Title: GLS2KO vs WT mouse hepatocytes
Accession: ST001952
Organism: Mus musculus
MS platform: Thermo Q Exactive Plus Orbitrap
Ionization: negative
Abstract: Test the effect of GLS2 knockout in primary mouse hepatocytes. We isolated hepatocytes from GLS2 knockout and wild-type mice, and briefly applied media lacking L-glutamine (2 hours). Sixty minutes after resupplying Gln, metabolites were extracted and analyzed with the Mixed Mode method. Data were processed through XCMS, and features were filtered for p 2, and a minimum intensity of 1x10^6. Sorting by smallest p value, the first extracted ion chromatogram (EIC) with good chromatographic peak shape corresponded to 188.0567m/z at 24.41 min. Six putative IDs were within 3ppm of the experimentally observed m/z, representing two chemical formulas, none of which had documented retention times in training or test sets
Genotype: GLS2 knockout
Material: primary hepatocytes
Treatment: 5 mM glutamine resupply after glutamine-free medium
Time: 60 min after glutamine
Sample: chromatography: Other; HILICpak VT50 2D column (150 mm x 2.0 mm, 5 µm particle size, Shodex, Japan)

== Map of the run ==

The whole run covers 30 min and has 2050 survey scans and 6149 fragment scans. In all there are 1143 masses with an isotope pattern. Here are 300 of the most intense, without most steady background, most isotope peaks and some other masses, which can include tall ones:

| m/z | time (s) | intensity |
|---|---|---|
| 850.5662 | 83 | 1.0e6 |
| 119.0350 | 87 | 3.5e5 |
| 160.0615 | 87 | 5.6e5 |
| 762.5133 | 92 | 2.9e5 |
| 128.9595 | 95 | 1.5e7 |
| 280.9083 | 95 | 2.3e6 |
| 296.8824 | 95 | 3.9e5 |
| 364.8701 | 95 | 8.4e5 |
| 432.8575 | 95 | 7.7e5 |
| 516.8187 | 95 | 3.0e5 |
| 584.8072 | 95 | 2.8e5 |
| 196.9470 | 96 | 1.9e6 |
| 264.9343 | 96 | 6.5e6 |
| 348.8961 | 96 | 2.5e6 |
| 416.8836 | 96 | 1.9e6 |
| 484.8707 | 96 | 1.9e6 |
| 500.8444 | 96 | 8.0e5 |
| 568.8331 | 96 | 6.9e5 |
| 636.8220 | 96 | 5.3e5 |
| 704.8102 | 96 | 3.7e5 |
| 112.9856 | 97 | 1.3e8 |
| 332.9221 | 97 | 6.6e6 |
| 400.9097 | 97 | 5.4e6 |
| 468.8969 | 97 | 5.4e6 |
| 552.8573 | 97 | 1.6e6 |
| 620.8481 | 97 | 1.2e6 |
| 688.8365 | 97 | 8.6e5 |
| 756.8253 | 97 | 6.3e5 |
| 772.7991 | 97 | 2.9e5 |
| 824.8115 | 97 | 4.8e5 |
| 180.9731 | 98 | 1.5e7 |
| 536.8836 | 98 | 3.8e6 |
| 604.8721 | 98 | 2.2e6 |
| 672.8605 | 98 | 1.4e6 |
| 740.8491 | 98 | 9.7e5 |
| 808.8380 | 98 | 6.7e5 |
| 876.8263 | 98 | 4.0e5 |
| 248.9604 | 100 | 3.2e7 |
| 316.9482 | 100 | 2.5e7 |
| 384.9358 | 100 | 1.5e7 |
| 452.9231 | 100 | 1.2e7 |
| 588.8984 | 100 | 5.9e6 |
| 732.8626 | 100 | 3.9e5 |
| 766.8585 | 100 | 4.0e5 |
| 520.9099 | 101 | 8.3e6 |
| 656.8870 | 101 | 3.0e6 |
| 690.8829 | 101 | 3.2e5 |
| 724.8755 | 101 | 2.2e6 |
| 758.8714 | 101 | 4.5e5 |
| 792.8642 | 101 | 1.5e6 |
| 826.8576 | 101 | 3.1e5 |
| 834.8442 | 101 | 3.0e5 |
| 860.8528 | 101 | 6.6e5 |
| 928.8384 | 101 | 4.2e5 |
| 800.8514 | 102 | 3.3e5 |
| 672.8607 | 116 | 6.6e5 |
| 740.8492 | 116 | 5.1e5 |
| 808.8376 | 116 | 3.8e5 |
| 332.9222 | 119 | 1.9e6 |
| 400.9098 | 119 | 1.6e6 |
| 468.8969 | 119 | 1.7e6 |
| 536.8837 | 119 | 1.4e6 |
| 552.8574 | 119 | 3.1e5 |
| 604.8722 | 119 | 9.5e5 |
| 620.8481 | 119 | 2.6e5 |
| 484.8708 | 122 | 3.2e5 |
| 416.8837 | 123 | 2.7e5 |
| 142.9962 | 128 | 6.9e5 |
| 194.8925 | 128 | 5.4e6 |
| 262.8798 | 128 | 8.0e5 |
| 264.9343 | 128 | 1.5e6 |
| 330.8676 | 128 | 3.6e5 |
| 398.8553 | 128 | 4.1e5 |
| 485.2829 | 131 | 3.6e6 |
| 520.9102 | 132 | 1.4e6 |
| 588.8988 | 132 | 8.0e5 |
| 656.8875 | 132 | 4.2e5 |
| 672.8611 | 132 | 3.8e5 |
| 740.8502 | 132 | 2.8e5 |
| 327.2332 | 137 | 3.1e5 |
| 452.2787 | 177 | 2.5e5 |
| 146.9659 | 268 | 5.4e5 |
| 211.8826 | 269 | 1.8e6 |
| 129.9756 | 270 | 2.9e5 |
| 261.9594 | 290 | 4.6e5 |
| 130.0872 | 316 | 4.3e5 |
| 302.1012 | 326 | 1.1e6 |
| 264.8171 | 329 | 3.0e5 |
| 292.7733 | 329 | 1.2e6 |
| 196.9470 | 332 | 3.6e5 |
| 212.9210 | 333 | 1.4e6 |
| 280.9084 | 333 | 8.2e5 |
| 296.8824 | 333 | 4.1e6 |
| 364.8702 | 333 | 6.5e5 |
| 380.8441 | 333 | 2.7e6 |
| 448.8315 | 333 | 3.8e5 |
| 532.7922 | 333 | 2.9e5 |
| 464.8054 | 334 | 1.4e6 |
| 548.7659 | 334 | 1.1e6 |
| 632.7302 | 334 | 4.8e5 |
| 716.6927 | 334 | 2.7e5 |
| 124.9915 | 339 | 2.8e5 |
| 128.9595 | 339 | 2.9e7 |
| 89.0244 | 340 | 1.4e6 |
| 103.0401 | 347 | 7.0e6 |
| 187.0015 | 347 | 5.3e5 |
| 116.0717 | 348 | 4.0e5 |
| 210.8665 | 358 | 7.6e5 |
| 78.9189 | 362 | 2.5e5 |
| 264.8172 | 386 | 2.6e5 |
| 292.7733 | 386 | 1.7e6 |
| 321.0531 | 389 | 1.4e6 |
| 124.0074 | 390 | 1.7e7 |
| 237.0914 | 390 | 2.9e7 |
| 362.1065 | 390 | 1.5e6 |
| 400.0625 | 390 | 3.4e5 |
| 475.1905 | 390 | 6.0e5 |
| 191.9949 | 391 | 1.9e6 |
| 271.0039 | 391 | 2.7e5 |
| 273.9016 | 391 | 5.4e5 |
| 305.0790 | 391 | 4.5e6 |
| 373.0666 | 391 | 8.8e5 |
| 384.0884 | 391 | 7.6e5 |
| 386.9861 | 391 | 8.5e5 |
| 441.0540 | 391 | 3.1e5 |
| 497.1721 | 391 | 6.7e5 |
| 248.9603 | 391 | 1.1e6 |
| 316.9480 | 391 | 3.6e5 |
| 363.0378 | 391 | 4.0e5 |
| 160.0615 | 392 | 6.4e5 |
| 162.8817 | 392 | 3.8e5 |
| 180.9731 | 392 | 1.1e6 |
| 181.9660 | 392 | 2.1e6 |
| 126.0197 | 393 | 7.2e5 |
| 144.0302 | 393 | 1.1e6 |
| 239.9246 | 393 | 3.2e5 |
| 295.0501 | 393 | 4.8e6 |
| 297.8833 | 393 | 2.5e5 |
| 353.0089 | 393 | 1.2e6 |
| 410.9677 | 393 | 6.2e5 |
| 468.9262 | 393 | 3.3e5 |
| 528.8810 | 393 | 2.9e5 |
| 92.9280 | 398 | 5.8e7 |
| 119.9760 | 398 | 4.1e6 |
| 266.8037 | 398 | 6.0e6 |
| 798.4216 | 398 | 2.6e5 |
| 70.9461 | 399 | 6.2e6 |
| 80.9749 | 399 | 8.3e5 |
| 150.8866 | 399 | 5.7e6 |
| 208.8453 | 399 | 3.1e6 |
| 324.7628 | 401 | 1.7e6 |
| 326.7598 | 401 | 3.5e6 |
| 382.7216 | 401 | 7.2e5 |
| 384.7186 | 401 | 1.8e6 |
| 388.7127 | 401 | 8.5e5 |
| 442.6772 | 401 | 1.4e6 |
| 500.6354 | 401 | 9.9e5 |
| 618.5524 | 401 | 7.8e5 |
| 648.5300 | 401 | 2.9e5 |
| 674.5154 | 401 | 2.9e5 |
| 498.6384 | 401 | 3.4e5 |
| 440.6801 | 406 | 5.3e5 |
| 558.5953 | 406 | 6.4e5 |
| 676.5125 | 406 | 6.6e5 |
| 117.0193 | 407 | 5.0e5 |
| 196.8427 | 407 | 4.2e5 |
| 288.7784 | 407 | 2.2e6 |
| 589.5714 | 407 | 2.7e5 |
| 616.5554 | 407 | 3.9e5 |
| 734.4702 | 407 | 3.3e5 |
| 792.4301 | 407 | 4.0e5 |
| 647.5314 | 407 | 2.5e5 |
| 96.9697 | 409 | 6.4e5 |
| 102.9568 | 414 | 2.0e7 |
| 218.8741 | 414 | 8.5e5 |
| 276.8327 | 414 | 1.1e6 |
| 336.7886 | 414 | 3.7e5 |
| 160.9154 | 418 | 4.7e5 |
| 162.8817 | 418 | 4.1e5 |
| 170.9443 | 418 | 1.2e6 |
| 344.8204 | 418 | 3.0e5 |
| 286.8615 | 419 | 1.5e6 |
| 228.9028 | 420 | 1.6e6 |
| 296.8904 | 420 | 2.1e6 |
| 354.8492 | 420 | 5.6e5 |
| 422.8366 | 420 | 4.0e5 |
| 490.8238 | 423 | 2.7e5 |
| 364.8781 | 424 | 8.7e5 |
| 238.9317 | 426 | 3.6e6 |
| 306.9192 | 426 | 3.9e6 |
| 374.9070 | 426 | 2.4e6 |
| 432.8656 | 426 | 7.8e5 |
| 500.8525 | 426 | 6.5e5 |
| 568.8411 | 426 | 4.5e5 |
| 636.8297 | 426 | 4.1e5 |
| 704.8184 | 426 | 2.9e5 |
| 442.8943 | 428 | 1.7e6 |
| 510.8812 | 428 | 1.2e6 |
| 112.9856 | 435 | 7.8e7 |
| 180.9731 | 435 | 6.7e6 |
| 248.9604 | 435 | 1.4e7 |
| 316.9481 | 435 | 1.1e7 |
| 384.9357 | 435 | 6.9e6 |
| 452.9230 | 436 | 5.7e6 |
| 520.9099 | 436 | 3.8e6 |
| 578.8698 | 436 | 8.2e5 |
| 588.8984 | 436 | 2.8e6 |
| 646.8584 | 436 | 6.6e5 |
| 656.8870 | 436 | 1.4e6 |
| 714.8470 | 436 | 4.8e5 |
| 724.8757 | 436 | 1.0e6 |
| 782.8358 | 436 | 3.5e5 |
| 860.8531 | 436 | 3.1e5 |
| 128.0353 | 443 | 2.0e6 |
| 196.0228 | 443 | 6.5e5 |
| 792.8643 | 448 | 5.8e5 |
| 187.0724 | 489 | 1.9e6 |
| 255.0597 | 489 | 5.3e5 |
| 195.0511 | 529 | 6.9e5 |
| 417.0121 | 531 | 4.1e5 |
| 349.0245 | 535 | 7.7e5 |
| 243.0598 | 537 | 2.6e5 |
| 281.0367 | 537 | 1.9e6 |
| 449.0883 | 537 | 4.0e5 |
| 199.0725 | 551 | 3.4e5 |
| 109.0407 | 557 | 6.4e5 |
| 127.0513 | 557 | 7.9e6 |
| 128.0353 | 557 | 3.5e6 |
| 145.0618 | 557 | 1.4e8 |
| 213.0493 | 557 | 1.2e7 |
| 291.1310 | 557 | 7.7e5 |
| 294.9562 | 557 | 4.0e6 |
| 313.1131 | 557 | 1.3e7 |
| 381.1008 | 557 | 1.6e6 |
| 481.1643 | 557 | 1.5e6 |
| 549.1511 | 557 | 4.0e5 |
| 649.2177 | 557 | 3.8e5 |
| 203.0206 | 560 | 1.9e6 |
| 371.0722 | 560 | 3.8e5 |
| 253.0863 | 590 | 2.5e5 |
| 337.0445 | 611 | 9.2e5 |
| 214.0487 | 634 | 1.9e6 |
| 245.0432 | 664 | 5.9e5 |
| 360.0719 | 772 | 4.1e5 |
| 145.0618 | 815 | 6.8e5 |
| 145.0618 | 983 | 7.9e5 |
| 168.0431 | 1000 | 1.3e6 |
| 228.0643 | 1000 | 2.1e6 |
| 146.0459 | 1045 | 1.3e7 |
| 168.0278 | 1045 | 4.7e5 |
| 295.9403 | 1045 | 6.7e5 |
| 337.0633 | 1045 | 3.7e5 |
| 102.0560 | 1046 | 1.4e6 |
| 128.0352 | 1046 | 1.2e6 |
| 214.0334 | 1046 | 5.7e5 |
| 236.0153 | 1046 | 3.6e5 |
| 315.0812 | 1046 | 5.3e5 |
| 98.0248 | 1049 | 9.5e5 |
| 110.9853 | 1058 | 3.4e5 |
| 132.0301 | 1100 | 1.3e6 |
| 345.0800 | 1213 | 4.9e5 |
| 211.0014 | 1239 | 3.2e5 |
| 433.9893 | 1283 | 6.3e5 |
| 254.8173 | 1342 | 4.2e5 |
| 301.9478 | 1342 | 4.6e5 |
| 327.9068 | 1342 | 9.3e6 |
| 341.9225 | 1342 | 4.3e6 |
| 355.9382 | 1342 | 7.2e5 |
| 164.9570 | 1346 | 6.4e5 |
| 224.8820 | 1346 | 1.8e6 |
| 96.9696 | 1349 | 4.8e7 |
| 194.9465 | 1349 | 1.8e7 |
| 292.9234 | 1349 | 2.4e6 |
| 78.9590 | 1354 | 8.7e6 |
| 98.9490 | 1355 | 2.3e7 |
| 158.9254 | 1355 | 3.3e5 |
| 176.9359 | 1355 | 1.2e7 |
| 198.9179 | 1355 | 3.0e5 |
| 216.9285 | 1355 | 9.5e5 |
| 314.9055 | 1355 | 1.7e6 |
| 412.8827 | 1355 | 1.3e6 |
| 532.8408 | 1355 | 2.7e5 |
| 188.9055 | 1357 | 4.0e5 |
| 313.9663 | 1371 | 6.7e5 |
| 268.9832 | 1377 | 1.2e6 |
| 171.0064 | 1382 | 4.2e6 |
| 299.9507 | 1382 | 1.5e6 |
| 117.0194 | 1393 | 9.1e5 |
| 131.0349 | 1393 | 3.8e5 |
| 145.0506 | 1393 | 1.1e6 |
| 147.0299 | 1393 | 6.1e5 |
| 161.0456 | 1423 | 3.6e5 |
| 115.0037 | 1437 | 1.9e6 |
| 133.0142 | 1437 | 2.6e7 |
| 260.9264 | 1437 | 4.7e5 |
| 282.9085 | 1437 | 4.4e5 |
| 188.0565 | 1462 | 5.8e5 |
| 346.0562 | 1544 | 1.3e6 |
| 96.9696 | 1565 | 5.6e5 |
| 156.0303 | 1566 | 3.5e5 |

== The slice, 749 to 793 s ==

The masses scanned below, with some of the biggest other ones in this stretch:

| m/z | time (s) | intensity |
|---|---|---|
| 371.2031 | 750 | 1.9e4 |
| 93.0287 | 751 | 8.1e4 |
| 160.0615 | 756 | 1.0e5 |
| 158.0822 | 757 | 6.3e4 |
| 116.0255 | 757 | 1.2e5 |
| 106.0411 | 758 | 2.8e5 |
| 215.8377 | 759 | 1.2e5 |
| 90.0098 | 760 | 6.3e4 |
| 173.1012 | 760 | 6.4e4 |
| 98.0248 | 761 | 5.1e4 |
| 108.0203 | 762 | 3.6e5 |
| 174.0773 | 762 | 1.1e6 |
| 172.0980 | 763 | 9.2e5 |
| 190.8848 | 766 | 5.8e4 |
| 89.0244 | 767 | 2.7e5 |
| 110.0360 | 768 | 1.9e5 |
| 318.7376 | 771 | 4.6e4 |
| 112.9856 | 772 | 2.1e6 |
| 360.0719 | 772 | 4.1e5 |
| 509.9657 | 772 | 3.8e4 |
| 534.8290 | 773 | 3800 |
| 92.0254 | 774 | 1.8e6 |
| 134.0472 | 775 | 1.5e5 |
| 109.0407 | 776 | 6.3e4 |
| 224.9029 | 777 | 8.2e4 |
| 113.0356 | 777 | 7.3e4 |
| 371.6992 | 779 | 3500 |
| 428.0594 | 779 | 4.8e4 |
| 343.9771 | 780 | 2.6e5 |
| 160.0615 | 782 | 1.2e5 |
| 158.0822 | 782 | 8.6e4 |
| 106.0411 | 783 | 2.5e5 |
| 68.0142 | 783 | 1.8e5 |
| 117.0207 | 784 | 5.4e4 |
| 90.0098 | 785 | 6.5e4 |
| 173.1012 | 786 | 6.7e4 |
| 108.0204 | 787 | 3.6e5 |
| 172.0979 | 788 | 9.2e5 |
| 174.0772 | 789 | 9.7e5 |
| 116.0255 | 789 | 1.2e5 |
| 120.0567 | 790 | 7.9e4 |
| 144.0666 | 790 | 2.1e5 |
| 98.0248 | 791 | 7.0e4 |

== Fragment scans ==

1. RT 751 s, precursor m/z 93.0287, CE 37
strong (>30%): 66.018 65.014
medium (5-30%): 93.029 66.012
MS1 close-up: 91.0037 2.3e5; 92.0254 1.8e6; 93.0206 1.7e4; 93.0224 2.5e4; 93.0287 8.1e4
Ion formula C4H2N3-; adduct and structure open. The selected precursor is its M+1 isotope peak.

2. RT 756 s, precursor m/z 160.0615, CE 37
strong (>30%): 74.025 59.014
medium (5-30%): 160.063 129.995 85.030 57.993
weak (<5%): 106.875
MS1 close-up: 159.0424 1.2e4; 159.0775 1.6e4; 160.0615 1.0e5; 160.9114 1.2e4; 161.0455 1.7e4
Ion formula C6H10NO4-; adduct and structure open.
Peak formulas, by exact mass: 160.063 C6H10NO4- precursor; 85.030 C4H5O2- (C2H5NO2 lost); 74.025 C2H4NO2- (C4H6O2 lost); 59.014 C2H3O2-; 57.993 CNO2-

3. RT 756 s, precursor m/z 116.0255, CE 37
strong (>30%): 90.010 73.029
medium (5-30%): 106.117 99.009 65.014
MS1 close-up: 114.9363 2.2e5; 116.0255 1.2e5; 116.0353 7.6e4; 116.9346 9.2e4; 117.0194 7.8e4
Tentative composition C6H2N3-. Much of the strong signal is not assigned to this ion. The spectrum may be mixed.

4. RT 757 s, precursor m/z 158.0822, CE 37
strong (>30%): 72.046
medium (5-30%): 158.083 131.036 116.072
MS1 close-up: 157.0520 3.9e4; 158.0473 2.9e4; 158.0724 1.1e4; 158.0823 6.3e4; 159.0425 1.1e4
Ion C7H12NO3-, likely [M-H]- of C7H13NO3; structure open.
Peak formulas, by exact mass: 158.083 C7H12NO3- precursor; 116.072 C5H10NO2- (C2H2O lost); 72.046 C3H6NO- (C4H6O2 lost)

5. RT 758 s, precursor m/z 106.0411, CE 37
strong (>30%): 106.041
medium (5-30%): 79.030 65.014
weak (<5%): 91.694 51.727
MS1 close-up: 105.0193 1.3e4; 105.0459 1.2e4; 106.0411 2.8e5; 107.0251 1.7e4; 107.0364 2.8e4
Ion C5H4N3-, likely [M-H]- of C5H5N3; structure open.
Peak formulas, by exact mass: 106.041 C5H4N3- precursor; 79.030 C4H3N2- (HCN lost); 65.014 C3HN2- (C2H3N lost)

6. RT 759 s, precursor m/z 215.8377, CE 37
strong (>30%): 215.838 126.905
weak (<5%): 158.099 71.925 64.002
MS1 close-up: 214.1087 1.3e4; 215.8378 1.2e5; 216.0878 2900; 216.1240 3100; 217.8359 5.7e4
Likely inorganic or metal-containing ion.

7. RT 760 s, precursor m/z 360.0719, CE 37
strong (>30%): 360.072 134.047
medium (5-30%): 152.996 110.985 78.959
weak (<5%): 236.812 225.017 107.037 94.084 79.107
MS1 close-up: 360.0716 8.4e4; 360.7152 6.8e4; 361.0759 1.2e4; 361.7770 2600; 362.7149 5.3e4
Likely COP(=O)(O)OCC1OC(n2cnc3c(N)ncnc32)C(O)C1O (C11H16N5O7P, [M-H]-).
Candidates for C11H16N5O7P [M-H]-, with the chance of each: COP(=O)(O)OCC1OC(n2cnc3c(N)ncnc32)C(O)C1O, p=72%; COP(=O)(O)OC1C(CO)OC(n2cnc3c(N)ncnc32)C1O, p=3%; other, p=25%
Peak formulas, by exact mass: 360.072 C11H15N5O7P- precursor; 134.047 C5H4N5- deprotonated adenine; 110.985 CH4O4P-; 78.959 O3P- metaphosphate

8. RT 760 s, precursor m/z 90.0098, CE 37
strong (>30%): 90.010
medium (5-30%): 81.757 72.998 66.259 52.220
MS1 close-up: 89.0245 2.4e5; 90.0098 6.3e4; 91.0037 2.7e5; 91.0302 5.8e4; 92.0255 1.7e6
Ion formula C4N3-; adduct and structure open. This ion alone may not settle the call.

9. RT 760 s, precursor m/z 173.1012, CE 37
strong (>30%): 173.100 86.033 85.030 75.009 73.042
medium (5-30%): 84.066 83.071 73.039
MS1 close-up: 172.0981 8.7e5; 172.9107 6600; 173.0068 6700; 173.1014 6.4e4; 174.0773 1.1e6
Ion C8H14NO3-, likely [M-H]- of C8H15NO3; structure open. The selected precursor is its M+1 isotope peak.

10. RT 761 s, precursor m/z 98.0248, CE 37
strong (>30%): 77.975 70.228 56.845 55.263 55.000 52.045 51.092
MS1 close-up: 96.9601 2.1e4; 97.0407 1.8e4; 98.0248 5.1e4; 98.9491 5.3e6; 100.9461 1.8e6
Ion formula C4H4NO2-; adduct and structure open. Much of the strong signal is not assigned to this ion.

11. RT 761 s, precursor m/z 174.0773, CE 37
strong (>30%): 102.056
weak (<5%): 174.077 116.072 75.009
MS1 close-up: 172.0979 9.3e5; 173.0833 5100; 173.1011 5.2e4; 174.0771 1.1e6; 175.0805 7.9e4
Ion C7H12NO4-, likely [M-H]- of C7H13NO4; structure open.
Peak formulas, by exact mass: 174.077 C7H12NO4- precursor; 102.056 C4H8NO2- (C3H4O2 lost); 75.009 C2H3O3- (C5H9NO lost)

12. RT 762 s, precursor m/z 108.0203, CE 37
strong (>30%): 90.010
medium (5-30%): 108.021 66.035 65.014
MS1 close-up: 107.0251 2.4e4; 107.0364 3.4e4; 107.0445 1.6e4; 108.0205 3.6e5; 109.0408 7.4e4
Ion C4H2N3O-, likely [M-H]- of C4H3N3O; structure open.
Candidates for C4H3N3O [M-H]-, with the chance of each: 2-[amino(hydroxy)methylidene]propanedinitrile, N#CC(C#N)=C(N)O, p=20%; N#CCC(C#N)=NO (in silico), p=11%; 2-[(hydroxyamino)methylidene]propanedinitrile, N#CC(C#N)=CNO, p=7%; other, p=62%
Peak formulas, by exact mass: 108.021 C4H2N3O- precursor; 90.010 C4N3- (H2O lost); 65.014 C3HN2- (HNCO lost)

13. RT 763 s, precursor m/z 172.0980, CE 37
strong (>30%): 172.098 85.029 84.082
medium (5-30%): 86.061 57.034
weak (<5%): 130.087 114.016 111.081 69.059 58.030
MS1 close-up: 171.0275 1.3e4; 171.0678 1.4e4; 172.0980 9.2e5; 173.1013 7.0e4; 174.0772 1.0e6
Ion C8H14NO3-, likely [M-H]- of C8H15NO3; structure open.
Candidates for C8H15NO3 [M-H]-, with the chance of each: CC(C)(C(=O)O)N1CCOCC1, p=33%; other, p=67%
Peak formulas, by exact mass: 172.098 C8H14NO3- precursor; 86.061 C4H8NO- (C4H6O2 lost); 85.029 C4H5O2- (C4H9NO lost); 84.082 C5H10N- (C3H4O3 lost); 57.034 C3H5O-

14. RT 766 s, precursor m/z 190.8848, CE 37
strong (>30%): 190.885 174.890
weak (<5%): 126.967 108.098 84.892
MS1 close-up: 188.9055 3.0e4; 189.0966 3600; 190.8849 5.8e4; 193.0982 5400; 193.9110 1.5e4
Likely inorganic or metal-containing ion.

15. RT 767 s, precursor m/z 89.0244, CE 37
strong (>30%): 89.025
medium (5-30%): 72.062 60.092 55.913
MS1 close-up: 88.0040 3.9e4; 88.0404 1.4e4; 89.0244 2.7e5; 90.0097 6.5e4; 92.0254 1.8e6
Tentative composition C3H5O3-.

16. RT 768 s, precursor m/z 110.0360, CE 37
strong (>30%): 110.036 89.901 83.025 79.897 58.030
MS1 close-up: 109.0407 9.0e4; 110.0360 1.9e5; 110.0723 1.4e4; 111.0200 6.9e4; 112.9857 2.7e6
Ion C4H4N3O-, likely [M-H]- of C4H5N3O; structure open.

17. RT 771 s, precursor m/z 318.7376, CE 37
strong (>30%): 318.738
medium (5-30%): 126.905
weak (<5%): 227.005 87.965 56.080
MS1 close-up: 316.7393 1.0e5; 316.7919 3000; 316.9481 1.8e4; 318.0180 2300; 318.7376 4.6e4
Likely inorganic or metal-containing ion.

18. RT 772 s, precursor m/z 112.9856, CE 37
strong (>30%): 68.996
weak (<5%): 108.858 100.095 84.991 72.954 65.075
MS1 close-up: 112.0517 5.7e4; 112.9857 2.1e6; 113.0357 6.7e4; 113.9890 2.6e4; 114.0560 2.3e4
Ion formula C2F3O2-; adduct and structure open. Possibly formed in the source.
Peak formulas, by exact mass: 68.996 CF3- (CO2 lost)

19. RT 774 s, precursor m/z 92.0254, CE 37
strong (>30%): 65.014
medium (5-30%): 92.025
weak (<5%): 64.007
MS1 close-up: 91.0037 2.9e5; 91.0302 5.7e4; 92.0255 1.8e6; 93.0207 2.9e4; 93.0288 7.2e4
Ion formula C4H2N3-; adduct and structure open. Possibly formed in the source.
Peak formulas, by exact mass: 92.025 C4H2N3- precursor; 65.014 C3HN2- (HCN lost)

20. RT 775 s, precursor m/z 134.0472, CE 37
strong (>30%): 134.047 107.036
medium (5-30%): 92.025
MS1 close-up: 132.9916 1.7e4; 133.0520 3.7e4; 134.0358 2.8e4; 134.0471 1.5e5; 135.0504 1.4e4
Ion formula C5H4N5-; adduct and structure open.
Peak formulas, by exact mass: 134.047 C5H4N5- precursor; 107.036 C4H3N4- (HCN lost); 92.025 C4H2N3- (CH2N2 lost)

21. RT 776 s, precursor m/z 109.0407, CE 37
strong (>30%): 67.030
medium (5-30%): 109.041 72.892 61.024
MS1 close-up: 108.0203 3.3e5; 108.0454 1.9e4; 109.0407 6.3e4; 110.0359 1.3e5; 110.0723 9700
Ion C5H5N2O-, likely [M-H]- of C5H6N2O; structure open.
Candidates for C5H6N2O [M-H]-, with the chance of each: 1-Acetylimidazole, CC(=O)n1ccnc1, p=34%; other, p=66%
Peak formulas, by exact mass: 109.041 C5H5N2O- precursor; 67.030 C3H3N2- (C2H2O lost)

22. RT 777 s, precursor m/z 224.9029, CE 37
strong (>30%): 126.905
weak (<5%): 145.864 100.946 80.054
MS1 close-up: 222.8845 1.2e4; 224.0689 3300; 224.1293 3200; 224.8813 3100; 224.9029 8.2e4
Likely inorganic or metal-containing ion.

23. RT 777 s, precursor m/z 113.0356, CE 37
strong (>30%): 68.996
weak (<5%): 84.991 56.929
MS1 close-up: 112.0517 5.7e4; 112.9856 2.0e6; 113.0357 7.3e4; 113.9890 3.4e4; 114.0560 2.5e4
Ion C4H5N2O2-, likely [M-H]- of C4H6N2O2; structure open. Much of the strong signal is not assigned to this ion. The spectrum may be mixed.

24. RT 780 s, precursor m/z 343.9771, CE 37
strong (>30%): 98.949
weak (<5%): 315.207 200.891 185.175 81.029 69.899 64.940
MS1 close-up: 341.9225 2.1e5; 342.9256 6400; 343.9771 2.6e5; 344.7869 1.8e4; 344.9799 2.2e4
Likely inorganic or metal-containing ion.

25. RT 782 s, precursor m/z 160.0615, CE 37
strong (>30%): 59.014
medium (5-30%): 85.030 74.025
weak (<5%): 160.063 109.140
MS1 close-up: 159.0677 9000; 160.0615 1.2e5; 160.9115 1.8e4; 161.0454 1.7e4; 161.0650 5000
Ion formula C6H10NO4-; adduct and structure open.
Peak formulas, by exact mass: 160.063 C6H10NO4- precursor; 85.030 C4H5O2- (C2H5NO2 lost); 74.025 C2H4NO2- (C4H6O2 lost); 59.014 C2H3O2-

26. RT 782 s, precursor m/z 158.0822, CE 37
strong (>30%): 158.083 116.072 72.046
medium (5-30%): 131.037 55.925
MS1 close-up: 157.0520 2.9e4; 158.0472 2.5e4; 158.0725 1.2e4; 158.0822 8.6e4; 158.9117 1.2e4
Ion C7H12NO3-, likely [M-H]- of C7H13NO3; structure open.
Peak formulas, by exact mass: 158.083 C7H12NO3- precursor; 116.072 C5H10NO2- (C2H2O lost); 72.046 C3H6NO- (C4H6O2 lost)

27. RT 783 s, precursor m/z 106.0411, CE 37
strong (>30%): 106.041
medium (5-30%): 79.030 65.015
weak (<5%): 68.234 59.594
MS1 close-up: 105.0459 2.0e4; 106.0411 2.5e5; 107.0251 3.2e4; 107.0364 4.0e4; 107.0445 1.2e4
Ion C5H4N3-, likely [M-H]- of C5H5N3; structure open.
Peak formulas, by exact mass: 106.041 C5H4N3- precursor; 79.030 C4H3N2- (HCN lost); 65.015 C3HN2- (C2H3N lost)

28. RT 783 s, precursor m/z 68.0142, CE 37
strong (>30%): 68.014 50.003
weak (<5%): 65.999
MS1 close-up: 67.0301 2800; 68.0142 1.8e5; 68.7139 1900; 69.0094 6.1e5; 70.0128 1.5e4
Ion formula C3H2NO-; adduct and structure open. This ion alone may not settle the call.
Peak formulas, by exact mass: 68.014 C3H2NO- precursor; 50.003 C3N- (H2O lost)

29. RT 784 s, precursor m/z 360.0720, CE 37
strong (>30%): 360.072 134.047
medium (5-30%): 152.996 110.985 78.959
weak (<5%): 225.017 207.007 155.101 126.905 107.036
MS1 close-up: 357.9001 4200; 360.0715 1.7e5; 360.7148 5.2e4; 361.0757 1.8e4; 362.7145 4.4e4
Likely COP(=O)(O)OCC1OC(n2cnc3c(N)ncnc32)C(O)C1O (C11H16N5O7P, [M-H]-).
Candidates for C11H16N5O7P [M-H]-, with the chance of each: COP(=O)(O)OCC1OC(n2cnc3c(N)ncnc32)C(O)C1O, p=72%; COP(=O)(O)OC1C(CO)OC(n2cnc3c(N)ncnc32)C1O, p=3%; other, p=25%
Peak formulas, by exact mass: 360.072 C11H15N5O7P- precursor; 225.017 C6H10O7P-; 152.996 C3H6O5P- glycerophosphate minus water; 134.047 C5H4N5- deprotonated adenine; 110.985 CH4O4P-; 78.959 O3P- metaphosphate

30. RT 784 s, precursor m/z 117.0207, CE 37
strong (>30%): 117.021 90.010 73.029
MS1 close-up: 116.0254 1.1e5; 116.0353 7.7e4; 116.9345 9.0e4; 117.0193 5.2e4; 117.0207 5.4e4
Ion C5HN4-, likely [M-H]- of C5H2N4; structure open. The spectrum may be mixed.

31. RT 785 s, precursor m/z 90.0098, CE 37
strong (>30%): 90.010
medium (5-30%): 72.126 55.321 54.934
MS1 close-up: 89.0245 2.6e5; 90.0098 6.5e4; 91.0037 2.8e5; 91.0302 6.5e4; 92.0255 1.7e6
Ion formula C4N3-; adduct and structure open. This ion alone may not settle the call.

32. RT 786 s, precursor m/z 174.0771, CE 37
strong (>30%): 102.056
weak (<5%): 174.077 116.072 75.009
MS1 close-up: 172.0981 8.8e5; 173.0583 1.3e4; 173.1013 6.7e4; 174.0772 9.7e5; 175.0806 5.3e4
Ion C7H12NO4-, likely [M-H]- of C7H13NO4; structure open.
Peak formulas, by exact mass: 174.077 C7H12NO4- precursor; 102.056 C4H8NO2- (C3H4O2 lost); 75.009 C2H3O3- (C5H9NO lost)

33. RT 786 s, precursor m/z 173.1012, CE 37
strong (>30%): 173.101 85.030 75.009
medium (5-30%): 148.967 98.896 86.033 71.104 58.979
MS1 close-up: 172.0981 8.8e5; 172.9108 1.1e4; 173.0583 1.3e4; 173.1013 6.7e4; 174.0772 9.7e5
Ion C8H14NO3-, likely [M-H]- of C8H15NO3; structure open. The selected precursor is its M+1 isotope peak.

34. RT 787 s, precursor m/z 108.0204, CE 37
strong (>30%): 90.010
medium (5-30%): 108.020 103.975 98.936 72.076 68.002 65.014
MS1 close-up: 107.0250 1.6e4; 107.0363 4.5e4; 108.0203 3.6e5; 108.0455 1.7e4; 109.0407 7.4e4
Ion C4H2N3O-, likely [M-H]- of C4H3N3O; structure open.
Candidates for C4H3N3O [M-H]-, with the chance of each: 2-[amino(hydroxy)methylidene]propanedinitrile, N#CC(C#N)=C(N)O, p=20%; N#CCC(C#N)=NO (in silico), p=11%; 2-[(hydroxyamino)methylidene]propanedinitrile, N#CC(C#N)=CNO, p=7%; other, p=62%
Peak formulas, by exact mass: 108.020 C4H2N3O- precursor; 90.010 C4N3- (H2O lost); 68.002 C2N2O-•; 65.014 C3HN2- (HNCO lost)

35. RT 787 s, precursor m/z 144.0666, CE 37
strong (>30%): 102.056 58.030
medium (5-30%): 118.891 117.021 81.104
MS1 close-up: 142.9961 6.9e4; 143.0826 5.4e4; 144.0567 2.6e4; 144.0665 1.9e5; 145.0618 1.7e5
Ion C6H10NO3-, likely [M-H]- of C6H11NO3; structure open.
Candidates for C6H11NO3 [M-H]-, with the chance of each: 4-acetamidobutanoate, CC(=O)NCCCC(=O)O, p=31%; 3-acetamidobutanoic acid, CC(=O)NC(C)CC(=O)O, p=12%; 2-acetamidobutanoic acid, CCC(NC(C)=O)C(=O)O, p=6%; other, p=51%
Peak formulas, by exact mass: 102.056 C4H8NO2- (C2H2O lost); 58.030 C2H4NO- (C4H6O2 lost)

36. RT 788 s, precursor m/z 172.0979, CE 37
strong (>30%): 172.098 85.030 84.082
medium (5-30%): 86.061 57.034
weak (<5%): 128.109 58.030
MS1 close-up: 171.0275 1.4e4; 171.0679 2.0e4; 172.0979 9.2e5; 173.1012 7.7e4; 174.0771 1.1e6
Ion C8H14NO3-, likely [M-H]- of C8H15NO3; structure open.
Candidates for C8H15NO3 [M-H]-, with the chance of each: CC(C)(C(=O)O)N1CCOCC1, p=33%; other, p=67%
Peak formulas, by exact mass: 172.098 C8H14NO3- precursor; 86.061 C4H8NO- (C4H6O2 lost); 85.030 C4H5O2- (C4H9NO lost); 84.082 C5H10N- (C3H4O3 lost); 57.034 C3H5O-

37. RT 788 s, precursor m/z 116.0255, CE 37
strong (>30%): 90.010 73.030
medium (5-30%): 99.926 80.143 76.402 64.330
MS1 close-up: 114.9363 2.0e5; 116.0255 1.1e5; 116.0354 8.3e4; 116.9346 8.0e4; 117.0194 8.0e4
Ion formula C6H2N3-; adduct and structure open. A better scan would help confirm this. Much of the strong signal is not assigned to this ion. The spectrum may be mixed.

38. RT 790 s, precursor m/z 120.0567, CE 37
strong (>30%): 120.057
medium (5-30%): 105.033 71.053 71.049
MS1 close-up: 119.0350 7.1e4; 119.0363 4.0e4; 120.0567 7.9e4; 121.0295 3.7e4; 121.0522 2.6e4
Tentative composition C6H6N3-.

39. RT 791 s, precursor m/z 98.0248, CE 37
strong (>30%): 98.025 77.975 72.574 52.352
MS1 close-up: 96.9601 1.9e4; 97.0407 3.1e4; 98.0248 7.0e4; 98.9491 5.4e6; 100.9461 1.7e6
Tentative composition C4H4NO2-. This ion alone may not settle the call. Much of the strong signal is not assigned to this ion.

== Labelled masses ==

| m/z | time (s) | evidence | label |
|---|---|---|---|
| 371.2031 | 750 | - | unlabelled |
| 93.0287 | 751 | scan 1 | perhaps an isotope peak of C4H2N3- |
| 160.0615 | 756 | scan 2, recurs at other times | C6H10NO4- (perhaps background, or a peak's tail) |
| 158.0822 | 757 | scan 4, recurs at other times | probably C7H13NO3 [M-H]- (perhaps background, or a peak's tail) |
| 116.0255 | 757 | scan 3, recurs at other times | tentatively C6H2N3- (the spectrum may be mixed) (perhaps background, or a peak's tail) |
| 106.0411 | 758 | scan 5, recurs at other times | probably C5H5N3 [M-H]- (perhaps background, or a peak's tail) |
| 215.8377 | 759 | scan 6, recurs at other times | probably an inorganic or metal-containing ion (perhaps background, or a peak's tail) |
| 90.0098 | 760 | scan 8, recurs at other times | probably C4N3- (perhaps background, or a peak's tail) |
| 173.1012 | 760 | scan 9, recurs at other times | perhaps an isotope peak of C8H14NO3- (perhaps background, or a peak's tail) |
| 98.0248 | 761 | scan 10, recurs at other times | probably C4H4NO2- (the spectrum may be mixed) (perhaps background, or a peak's tail) |
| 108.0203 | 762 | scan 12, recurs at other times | probably C4H3N3O [M-H]- (perhaps background, or a peak's tail) |
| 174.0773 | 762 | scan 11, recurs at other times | probably C7H13NO4 [M-H]- (perhaps background, or a peak's tail) |
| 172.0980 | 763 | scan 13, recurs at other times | probably C8H15NO3 [M-H]- (perhaps background, or a peak's tail) |
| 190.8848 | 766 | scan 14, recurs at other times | probably an inorganic or metal-containing ion (perhaps background, or a peak's tail) |
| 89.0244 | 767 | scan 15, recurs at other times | tentatively C3H5O3- (perhaps background, or a peak's tail) |
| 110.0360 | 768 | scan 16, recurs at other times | probably C4H5N3O [M-H]- (perhaps background, or a peak's tail) |
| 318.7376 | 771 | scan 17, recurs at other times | probably an inorganic or metal-containing ion (perhaps background, or a peak's tail) |
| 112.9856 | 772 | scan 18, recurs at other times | C2F3O2- (perhaps background, or a peak's tail) |
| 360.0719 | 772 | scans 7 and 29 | likely COP(=O)(O)OCC1OC(n2cnc3c(N)ncnc32)C(O)C1O, C11H16N5O7P [M-H]- |
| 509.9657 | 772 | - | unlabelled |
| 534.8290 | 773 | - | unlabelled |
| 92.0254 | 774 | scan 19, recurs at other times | C4H2N3- (perhaps background, or a peak's tail) |
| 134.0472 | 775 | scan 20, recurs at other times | C5H4N5- (perhaps background, or a peak's tail) |
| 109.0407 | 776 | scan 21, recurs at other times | probably C5H6N2O [M-H]- (perhaps background, or a peak's tail) |
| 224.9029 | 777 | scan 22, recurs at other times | probably an inorganic or metal-containing ion (perhaps background, or a peak's tail) |
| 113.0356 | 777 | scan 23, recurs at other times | probably C4H6N2O2 [M-H]- (the spectrum may be mixed) (perhaps background, or a peak's tail) |
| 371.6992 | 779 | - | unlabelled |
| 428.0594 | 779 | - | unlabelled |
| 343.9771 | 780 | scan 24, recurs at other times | probably an inorganic or metal-containing ion (perhaps background, or a peak's tail) |
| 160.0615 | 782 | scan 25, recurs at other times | C6H10NO4- (perhaps background, or a peak's tail) |
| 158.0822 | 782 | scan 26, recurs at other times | probably C7H13NO3 [M-H]- (perhaps background, or a peak's tail) |
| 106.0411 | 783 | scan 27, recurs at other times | probably C5H5N3 [M-H]- (perhaps background, or a peak's tail) |
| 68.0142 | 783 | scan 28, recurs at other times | probably C3H2NO- (perhaps background, or a peak's tail) |
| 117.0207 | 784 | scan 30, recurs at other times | probably C5H2N4 [M-H]- (the spectrum may be mixed) (perhaps background, or a peak's tail) |
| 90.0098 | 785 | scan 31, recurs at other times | probably C4N3- (perhaps background, or a peak's tail) |
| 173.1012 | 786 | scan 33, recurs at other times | perhaps an isotope peak of C8H14NO3- (perhaps background, or a peak's tail) |
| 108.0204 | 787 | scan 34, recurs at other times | probably C4H3N3O [M-H]- (perhaps background, or a peak's tail) |
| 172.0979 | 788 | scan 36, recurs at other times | probably C8H15NO3 [M-H]- (perhaps background, or a peak's tail) |
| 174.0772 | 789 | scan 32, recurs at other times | probably C7H13NO4 [M-H]- (perhaps background, or a peak's tail) |
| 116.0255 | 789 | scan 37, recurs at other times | probably C6H2N3- (the spectrum may be mixed) (perhaps background, or a peak's tail) |
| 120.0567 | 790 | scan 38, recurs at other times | tentatively C6H6N3- (perhaps background, or a peak's tail) |
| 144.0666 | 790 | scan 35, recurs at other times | probably C6H11NO3 [M-H]- (perhaps background, or a peak's tail) |
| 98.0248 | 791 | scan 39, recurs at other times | tentatively C4H4NO2- (the spectrum may be mixed) (perhaps background, or a peak's tail) |